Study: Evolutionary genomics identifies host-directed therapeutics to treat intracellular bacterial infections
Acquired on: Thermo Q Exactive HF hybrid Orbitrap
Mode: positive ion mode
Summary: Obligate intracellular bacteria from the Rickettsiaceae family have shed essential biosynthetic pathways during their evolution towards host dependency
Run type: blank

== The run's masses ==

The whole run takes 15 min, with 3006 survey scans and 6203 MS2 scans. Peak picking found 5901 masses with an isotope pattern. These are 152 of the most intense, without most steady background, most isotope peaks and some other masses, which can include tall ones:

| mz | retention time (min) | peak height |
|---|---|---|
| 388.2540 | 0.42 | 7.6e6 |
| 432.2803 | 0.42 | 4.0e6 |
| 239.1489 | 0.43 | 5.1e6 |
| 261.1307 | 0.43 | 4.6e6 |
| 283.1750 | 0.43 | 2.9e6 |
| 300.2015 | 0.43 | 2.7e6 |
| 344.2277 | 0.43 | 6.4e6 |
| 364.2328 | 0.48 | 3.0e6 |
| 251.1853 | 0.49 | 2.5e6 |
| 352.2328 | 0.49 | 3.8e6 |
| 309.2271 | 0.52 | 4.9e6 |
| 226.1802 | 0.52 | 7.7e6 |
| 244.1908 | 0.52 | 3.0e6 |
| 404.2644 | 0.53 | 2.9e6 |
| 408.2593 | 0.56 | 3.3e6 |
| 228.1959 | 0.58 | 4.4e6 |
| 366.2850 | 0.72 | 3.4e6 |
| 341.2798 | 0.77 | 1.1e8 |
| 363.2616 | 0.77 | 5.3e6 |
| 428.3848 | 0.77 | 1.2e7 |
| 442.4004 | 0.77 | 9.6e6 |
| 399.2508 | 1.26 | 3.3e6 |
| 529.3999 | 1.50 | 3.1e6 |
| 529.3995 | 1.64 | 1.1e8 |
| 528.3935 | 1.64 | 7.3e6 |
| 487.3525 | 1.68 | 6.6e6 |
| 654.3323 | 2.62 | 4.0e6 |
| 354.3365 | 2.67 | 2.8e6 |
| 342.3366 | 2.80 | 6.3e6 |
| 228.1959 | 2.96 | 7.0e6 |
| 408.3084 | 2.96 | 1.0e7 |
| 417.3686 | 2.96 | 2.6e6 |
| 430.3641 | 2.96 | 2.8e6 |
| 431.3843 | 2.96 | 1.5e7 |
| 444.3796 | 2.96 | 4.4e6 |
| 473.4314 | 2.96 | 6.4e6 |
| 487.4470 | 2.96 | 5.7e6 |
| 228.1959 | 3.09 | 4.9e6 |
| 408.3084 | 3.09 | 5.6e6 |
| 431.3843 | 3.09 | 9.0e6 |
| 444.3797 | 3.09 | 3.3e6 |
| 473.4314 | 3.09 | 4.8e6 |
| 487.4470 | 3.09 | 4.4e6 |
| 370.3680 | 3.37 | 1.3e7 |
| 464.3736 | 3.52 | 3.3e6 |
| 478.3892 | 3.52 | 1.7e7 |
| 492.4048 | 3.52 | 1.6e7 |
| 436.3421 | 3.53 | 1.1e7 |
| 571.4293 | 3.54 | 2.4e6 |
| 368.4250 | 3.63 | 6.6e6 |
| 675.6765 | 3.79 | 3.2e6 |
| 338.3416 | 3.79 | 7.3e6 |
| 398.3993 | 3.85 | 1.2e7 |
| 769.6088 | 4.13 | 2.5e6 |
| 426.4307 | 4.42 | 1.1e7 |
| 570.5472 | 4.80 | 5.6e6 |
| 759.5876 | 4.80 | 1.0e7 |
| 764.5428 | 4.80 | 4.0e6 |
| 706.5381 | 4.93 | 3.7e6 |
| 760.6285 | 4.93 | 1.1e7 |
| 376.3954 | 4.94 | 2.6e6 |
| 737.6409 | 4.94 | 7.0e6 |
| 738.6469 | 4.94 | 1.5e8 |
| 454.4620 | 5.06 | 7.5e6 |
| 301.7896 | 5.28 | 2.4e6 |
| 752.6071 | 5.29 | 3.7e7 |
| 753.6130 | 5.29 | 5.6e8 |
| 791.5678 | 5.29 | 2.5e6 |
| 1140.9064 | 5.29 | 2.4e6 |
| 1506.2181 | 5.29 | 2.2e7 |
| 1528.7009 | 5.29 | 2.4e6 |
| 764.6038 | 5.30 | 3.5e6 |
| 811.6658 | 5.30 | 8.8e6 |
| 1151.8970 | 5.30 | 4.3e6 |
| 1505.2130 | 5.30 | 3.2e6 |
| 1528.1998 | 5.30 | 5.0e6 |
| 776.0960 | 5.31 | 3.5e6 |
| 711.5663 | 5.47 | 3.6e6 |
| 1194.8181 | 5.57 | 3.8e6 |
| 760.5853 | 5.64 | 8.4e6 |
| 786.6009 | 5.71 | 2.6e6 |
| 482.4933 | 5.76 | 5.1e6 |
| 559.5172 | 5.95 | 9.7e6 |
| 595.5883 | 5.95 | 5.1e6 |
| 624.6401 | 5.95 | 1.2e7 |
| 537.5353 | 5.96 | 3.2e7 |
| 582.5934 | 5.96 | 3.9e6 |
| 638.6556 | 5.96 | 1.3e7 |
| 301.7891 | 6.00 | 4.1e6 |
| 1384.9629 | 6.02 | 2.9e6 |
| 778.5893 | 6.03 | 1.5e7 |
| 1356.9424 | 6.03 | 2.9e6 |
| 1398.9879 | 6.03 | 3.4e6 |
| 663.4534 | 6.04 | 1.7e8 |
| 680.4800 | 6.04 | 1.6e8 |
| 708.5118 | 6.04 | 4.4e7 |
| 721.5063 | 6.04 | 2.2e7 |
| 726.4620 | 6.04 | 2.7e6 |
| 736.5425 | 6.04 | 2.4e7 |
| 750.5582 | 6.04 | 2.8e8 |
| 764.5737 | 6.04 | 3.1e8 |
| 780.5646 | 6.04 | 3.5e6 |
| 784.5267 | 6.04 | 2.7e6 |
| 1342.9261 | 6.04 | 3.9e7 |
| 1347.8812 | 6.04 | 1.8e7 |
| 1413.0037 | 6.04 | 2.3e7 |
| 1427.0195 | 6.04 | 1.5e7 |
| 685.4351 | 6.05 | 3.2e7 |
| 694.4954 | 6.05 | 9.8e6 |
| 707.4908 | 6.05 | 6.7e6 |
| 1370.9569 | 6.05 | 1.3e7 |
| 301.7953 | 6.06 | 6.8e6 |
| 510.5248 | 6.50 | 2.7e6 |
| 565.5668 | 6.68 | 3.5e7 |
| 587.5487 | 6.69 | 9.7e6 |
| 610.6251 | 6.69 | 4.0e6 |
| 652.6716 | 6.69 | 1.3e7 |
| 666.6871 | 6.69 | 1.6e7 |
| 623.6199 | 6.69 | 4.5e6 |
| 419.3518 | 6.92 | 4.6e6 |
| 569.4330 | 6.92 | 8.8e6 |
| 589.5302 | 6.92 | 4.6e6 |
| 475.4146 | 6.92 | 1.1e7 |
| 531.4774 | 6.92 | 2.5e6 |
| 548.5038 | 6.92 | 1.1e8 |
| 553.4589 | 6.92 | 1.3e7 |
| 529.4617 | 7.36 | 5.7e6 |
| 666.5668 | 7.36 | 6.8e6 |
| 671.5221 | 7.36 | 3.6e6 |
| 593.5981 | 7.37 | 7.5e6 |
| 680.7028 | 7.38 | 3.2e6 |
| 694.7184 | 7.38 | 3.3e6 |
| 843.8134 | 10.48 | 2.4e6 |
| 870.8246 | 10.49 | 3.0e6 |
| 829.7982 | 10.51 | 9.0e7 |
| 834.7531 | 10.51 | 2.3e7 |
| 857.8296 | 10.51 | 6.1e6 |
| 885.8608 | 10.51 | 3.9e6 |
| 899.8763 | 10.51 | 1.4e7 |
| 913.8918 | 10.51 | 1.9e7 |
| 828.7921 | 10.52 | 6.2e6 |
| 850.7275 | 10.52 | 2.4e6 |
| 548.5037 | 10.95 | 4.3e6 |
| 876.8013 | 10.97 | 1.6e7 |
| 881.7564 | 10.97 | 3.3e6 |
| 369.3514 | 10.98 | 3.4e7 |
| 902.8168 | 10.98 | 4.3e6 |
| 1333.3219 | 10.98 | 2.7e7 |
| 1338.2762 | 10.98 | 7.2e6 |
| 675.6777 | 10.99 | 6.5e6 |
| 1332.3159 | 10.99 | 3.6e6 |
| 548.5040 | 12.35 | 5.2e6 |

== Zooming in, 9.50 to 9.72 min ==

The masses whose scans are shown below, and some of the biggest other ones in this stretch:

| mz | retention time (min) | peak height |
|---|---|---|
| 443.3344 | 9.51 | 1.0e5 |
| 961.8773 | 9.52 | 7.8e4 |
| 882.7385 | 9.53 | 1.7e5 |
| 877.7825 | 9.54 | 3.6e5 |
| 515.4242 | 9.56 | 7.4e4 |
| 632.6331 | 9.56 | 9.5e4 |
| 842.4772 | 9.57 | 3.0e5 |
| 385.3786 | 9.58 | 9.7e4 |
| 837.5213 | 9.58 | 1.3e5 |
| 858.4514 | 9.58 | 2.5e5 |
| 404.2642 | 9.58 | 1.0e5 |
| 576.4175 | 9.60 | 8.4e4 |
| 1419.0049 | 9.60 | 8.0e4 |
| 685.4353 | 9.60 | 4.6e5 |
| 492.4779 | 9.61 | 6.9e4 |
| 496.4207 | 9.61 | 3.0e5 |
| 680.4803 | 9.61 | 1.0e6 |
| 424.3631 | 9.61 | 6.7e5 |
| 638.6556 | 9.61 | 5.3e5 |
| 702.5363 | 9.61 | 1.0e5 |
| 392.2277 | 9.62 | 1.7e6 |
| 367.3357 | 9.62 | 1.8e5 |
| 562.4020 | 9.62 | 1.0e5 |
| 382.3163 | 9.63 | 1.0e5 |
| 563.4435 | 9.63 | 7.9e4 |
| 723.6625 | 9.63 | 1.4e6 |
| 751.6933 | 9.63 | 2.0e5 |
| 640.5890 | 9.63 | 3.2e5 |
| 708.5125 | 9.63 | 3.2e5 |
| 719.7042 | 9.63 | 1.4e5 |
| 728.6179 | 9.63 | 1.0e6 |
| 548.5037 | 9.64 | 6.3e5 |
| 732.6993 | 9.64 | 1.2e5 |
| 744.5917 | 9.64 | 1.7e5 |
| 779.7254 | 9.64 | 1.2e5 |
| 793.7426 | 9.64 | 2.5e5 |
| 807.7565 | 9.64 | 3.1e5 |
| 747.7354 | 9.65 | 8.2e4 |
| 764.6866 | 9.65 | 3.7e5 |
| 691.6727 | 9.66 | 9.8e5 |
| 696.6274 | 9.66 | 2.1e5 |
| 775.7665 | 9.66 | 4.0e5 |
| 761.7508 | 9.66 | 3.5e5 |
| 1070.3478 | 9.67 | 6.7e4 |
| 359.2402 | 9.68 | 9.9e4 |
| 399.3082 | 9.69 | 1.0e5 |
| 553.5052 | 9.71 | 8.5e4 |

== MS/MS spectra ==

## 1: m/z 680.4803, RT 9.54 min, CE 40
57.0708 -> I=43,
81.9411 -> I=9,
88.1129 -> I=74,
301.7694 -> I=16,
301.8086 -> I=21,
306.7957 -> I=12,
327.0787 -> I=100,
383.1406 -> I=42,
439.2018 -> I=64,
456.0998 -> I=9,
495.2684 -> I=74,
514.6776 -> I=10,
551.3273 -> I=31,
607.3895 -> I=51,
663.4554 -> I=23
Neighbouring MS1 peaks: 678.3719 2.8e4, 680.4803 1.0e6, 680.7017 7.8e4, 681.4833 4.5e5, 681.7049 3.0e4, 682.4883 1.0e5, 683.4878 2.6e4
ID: Ion formula C42H67NO4P+; adduct and structure open. Another ion of the same compound would help confirm this.

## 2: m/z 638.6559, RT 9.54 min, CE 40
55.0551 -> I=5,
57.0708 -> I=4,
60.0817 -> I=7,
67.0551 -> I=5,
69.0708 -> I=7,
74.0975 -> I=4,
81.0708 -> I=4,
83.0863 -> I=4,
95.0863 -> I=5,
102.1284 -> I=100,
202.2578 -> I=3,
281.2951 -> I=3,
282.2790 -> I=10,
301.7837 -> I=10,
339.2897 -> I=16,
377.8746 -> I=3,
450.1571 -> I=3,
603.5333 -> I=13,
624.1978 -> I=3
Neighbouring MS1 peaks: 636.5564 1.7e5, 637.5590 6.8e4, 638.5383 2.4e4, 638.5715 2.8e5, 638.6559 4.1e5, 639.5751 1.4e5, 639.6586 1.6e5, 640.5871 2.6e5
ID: By mass alone: 102.1284 C6H16N+, 95.0863 C7H11+, 69.0708 C5H9+. Tentative formulas, best first: C40H84N3O2+, score 0.30.

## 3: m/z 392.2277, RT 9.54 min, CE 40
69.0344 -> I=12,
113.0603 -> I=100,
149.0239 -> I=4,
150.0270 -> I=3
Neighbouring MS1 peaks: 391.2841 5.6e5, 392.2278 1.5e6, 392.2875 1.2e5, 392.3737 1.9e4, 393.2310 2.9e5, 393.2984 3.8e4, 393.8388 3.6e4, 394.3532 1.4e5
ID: Tentatively C=C(C)C(=O)OCCOCCOCCOCCOCCOC(=O)C(=C)C (C18H30O8, [M+NH4]+). Estimated probability 0.68.
Structure candidates for C18H30O8 [M+NH4]+, most likely first: C=C(C)C(=O)OCCOCCOCCOCCOCCOC(=O)C(=C)C, p=68% | something else, p=32%
Annotated peaks: m/z 113.0603 C6H9O2+ | m/z 69.0344 C4H5O+

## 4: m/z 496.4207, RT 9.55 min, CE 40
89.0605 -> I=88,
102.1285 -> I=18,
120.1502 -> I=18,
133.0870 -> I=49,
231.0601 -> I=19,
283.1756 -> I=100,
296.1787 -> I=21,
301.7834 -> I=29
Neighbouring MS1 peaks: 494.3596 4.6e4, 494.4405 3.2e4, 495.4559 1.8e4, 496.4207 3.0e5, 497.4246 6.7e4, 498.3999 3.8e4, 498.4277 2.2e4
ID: Ion formula C26H58NO7+; adduct and structure open.

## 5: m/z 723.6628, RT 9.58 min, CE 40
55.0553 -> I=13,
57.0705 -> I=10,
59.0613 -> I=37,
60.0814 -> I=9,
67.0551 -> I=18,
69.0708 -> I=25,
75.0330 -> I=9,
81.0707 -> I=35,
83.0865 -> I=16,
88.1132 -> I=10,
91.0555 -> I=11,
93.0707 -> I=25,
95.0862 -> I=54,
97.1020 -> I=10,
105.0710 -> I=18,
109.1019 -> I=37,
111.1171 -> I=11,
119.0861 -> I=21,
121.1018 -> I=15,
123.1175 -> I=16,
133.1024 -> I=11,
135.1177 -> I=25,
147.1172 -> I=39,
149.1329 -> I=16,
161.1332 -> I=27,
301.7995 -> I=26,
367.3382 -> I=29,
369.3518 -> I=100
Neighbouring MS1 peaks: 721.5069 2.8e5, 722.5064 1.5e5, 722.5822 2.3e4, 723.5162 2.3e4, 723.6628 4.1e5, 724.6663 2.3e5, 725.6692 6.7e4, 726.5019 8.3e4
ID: By mass alone: 161.1332 C12H17+, 135.1177 C10H15+, 133.1024 C10H13+, 123.1175 C9H15+, 121.1018 C9H13+, 119.0861 C9H11+, 111.1171 C8H15+, 109.1019 C8H13+, 105.0710 C8H9+, 97.1020 C7H13+, 95.0862 C7H11+, 93.0707 C7H9+, 83.0865 C6H11+, 81.0707 C6H9+, 67.0551 C5H7+, 60.0814 C3H10N+, 57.0705 C4H9+.

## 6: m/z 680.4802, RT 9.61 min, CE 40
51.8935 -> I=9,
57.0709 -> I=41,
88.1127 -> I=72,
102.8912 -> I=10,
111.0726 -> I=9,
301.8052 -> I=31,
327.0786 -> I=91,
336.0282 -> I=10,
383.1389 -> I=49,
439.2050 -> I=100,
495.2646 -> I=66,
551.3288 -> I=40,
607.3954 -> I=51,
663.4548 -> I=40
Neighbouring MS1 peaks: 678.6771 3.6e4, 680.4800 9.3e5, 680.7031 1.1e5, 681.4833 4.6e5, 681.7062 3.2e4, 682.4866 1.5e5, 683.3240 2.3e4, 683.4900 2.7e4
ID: Ion formula probably C42H67NO4P+.

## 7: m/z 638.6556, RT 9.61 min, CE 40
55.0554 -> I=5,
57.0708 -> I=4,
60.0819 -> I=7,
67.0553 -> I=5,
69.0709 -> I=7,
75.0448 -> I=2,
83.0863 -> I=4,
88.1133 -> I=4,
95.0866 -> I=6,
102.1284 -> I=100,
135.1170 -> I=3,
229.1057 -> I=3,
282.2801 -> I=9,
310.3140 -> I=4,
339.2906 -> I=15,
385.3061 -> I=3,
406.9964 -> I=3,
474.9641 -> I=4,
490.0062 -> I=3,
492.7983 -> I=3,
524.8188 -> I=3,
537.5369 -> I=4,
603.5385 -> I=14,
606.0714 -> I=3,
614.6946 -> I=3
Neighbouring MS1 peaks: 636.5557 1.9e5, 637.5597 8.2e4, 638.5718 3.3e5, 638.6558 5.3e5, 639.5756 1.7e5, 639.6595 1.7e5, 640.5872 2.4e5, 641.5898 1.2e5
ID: By mass alone: 102.1284 C6H16N+, 95.0866 C7H11+. Tentative formulas, best first: C40H84N3O2+, score 0.09.

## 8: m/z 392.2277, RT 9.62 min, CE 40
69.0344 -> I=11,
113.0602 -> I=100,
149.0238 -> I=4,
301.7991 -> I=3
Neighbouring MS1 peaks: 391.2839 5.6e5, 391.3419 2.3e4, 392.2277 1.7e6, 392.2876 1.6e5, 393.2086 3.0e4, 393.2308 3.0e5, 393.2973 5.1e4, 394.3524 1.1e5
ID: Tentatively C=C(C)C(=O)OCCOCCOCCOCCOCCOC(=O)C(=C)C (C18H30O8, [M+NH4]+). Estimated probability 0.67.
Structure candidates for C18H30O8 [M+NH4]+, most likely first: C=C(C)C(=O)OCCOCCOCCOCCOCCOC(=O)C(=C)C, p=67% | something else, p=33%
Annotated peaks: m/z 113.0602 C6H9O2+ | m/z 69.0344 C4H5O+

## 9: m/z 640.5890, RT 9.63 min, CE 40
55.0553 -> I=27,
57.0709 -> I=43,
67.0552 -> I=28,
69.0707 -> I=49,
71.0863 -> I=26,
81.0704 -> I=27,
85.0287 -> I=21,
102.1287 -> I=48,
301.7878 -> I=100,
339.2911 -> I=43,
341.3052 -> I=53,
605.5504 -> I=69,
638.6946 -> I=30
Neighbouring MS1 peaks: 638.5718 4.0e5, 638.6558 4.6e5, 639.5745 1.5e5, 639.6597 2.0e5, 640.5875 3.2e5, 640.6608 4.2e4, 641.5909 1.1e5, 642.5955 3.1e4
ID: Ion formula C39H78NO5+; adduct and structure open. Estimated probability 0.99. Likely class: Glycerolipids.
Annotated peaks: m/z 339.2911 C21H39O3+ | m/z 85.0287 C4H5O2+ | m/z 81.0704 C6H9+ | m/z 71.0863 C5H11+ | m/z 69.0707 C5H9+ | m/z 67.0552 C5H7+ | m/z 57.0709 C4H9+ | m/z 55.0553 C4H7+

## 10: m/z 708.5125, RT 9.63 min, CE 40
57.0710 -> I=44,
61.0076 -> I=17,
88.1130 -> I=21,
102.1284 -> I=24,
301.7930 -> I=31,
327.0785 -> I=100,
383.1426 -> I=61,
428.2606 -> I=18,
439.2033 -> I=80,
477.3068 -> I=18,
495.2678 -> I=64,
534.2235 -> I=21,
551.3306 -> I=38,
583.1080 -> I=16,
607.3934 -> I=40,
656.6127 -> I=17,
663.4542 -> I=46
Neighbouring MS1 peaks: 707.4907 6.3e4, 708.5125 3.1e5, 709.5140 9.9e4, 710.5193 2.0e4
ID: By mass alone: 102.1284 C6H16N+, 88.1130 C5H14N+.

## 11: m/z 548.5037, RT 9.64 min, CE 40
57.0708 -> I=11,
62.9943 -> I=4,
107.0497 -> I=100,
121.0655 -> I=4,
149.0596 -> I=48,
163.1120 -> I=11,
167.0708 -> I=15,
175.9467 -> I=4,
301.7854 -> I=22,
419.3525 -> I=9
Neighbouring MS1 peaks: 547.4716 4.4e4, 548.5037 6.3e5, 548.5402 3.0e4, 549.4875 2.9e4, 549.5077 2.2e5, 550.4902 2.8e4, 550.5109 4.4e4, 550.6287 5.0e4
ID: [M+NH4]+ of C35H62O3; probably Irganox 1076, CCCCCCCCCCCCCCCCCCOC(=O)CCc1cc(C(C)(C)C)c(O)c(C(C)(C)C)c1 or a near isomer. Estimated probability 0.78. Likely class: Fatty Acyls. A better scan would help confirm this.
Annotated peaks: m/z 167.0708 C9H11O3+ | m/z 163.1120 C11H15O+ | m/z 121.0655 C8H9O+ | m/z 107.0497 C7H7O+ | m/z 57.0708 C4H9+

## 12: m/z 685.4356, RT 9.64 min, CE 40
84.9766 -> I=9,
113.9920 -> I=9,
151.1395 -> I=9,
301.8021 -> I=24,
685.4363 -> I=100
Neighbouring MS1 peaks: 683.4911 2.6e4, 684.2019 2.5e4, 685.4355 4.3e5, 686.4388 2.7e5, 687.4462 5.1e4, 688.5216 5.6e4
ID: Ion formula C42H63NaO4P+; adduct and structure open. Another ion of the same compound would help confirm this.

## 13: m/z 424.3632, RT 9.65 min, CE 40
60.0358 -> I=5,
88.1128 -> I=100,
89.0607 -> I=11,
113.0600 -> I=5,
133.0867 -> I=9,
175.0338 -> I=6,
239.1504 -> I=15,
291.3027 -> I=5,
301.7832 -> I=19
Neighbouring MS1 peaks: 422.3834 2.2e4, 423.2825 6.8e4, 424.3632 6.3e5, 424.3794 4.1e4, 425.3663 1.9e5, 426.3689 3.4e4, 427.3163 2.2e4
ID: Ion formula probably C22H50NO6+. Estimated probability 0.87. Likely class: Organooxygen compounds.
Annotated peaks: m/z 239.1504 C10H23O6+ | m/z 113.0600 C6H9O2+

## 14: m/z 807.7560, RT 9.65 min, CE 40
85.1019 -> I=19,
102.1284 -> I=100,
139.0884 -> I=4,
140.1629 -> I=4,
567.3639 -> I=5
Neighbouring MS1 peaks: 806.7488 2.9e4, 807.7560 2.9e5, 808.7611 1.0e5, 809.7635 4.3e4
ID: By mass alone: 102.1284 C6H16N+, 85.1019 C6H13+.

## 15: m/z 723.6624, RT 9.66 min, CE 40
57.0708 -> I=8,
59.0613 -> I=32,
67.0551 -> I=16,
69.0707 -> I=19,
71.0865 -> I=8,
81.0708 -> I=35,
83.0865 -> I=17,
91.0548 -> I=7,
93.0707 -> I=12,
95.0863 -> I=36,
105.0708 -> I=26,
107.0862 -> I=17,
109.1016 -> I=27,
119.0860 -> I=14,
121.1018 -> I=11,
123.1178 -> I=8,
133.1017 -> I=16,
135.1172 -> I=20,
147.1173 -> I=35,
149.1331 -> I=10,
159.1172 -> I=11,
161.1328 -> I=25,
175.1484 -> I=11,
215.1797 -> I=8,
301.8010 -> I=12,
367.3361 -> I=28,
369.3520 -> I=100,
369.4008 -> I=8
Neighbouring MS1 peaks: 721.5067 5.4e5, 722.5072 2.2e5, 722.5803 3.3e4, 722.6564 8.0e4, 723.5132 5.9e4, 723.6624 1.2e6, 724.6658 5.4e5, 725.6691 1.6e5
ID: By mass alone: 149.1331 C11H17+, 133.1017 C10H13+, 123.1178 C9H15+, 121.1018 C9H13+, 119.0860 C9H11+, 109.1016 C8H13+, 107.0862 C8H11+, 105.0708 C8H9+, 95.0863 C7H11+, 93.0707 C7H9+, 91.0548 C7H7+, 83.0865 C6H11+, 81.0708 C6H9+, 69.0707 C5H9+.

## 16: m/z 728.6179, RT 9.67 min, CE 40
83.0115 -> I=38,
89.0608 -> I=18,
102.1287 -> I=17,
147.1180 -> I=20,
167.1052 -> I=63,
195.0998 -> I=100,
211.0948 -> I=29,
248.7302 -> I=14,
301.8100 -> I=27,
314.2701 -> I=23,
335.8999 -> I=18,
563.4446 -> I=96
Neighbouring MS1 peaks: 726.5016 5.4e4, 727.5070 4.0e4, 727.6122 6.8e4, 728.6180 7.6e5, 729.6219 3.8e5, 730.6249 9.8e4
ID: By mass alone: 147.1180 C11H15+, 102.1287 C6H16N+.

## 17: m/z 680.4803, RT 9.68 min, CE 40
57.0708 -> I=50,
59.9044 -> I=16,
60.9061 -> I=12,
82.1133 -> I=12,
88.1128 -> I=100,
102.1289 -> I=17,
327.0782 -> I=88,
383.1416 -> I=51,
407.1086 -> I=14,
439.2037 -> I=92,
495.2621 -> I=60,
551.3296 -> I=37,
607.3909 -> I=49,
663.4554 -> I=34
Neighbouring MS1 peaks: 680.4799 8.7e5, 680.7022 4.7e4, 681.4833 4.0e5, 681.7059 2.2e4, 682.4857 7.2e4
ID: Ion formula C42H67NO4P+; adduct and structure open. Another ion of the same compound would help confirm this.

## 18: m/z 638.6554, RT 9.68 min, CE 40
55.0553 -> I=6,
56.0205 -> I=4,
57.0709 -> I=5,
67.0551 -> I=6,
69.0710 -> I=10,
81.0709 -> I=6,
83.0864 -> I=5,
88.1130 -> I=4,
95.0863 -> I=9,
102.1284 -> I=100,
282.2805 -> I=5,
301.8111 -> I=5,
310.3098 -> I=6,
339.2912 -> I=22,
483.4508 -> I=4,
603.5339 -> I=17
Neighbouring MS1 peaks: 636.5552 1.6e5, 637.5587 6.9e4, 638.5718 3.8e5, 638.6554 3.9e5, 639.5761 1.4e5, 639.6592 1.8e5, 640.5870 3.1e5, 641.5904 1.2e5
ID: By mass alone: 102.1284 C6H16N+, 95.0863 C7H11+, 81.0709 C6H9+, 67.0551 C5H7+. Tentative formulas, best first: C40H84N3O2+, score 0.29.

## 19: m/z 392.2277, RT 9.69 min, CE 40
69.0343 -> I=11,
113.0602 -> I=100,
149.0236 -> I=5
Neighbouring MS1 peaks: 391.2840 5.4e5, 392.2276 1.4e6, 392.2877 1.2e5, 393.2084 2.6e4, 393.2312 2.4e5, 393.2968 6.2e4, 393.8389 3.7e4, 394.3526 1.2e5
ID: Tentatively C=C(C)C(=O)OCCOCCOCCOCCOCCOC(=O)C(=C)C (C18H30O8, [M+NH4]+). Estimated probability 0.68.
Structure candidates for C18H30O8 [M+NH4]+, most likely first: C=C(C)C(=O)OCCOCCOCCOCCOCCOC(=O)C(=C)C, p=68% | something else, p=32%
Annotated peaks: m/z 149.0236 C8H5O3+ | m/z 113.0602 C6H9O2+ | m/z 69.0343 C4H5O+

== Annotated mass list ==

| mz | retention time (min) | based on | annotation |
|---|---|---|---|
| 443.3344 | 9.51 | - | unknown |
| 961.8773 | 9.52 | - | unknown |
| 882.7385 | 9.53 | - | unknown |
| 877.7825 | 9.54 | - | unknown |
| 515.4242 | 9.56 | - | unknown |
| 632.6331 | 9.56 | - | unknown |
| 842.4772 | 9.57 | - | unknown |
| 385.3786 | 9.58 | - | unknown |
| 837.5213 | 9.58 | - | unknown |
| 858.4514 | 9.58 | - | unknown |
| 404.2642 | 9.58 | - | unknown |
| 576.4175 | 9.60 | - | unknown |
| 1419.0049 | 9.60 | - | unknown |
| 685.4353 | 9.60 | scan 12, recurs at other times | probably C42H63NaO4P+ (perhaps background, or a peak's tail) |
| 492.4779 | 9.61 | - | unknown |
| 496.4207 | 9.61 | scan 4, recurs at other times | probably C26H58NO7+ (perhaps background, or a peak's tail) |
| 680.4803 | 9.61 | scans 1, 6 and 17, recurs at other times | probably C42H67NO4P+ (perhaps background, or a peak's tail) |
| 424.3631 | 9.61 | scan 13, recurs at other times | tentatively C22H50NO6+ (perhaps background, or a peak's tail) |
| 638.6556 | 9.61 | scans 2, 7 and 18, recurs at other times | unknown (perhaps background, or a peak's tail) |
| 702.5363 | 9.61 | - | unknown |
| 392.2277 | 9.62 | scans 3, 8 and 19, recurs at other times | tentatively C=C(C)C(=O)OCCOCCOCCOCCOCCOC(=O)C(=C)C, C18H30O8 [M+NH4]+, usually a lab contaminant (perhaps background, or a peak's tail) |
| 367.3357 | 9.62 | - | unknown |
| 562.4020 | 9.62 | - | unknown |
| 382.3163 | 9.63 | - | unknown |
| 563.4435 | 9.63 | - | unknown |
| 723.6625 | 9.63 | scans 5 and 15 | unknown |
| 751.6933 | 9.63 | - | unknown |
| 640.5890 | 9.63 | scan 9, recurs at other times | C39H78NO5+ (perhaps background, or a peak's tail) |
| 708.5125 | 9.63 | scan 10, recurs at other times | unknown (perhaps background, or a peak's tail) |
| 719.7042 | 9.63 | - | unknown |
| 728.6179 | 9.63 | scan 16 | unknown |
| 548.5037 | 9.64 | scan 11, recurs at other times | likely Irganox 1076 or an isomer, C35H62O3 [M+NH4]+, usually a lab contaminant (perhaps background, or a peak's tail) |
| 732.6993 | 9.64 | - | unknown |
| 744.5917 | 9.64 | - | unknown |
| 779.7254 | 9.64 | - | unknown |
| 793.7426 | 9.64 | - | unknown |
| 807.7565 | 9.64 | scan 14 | unknown |
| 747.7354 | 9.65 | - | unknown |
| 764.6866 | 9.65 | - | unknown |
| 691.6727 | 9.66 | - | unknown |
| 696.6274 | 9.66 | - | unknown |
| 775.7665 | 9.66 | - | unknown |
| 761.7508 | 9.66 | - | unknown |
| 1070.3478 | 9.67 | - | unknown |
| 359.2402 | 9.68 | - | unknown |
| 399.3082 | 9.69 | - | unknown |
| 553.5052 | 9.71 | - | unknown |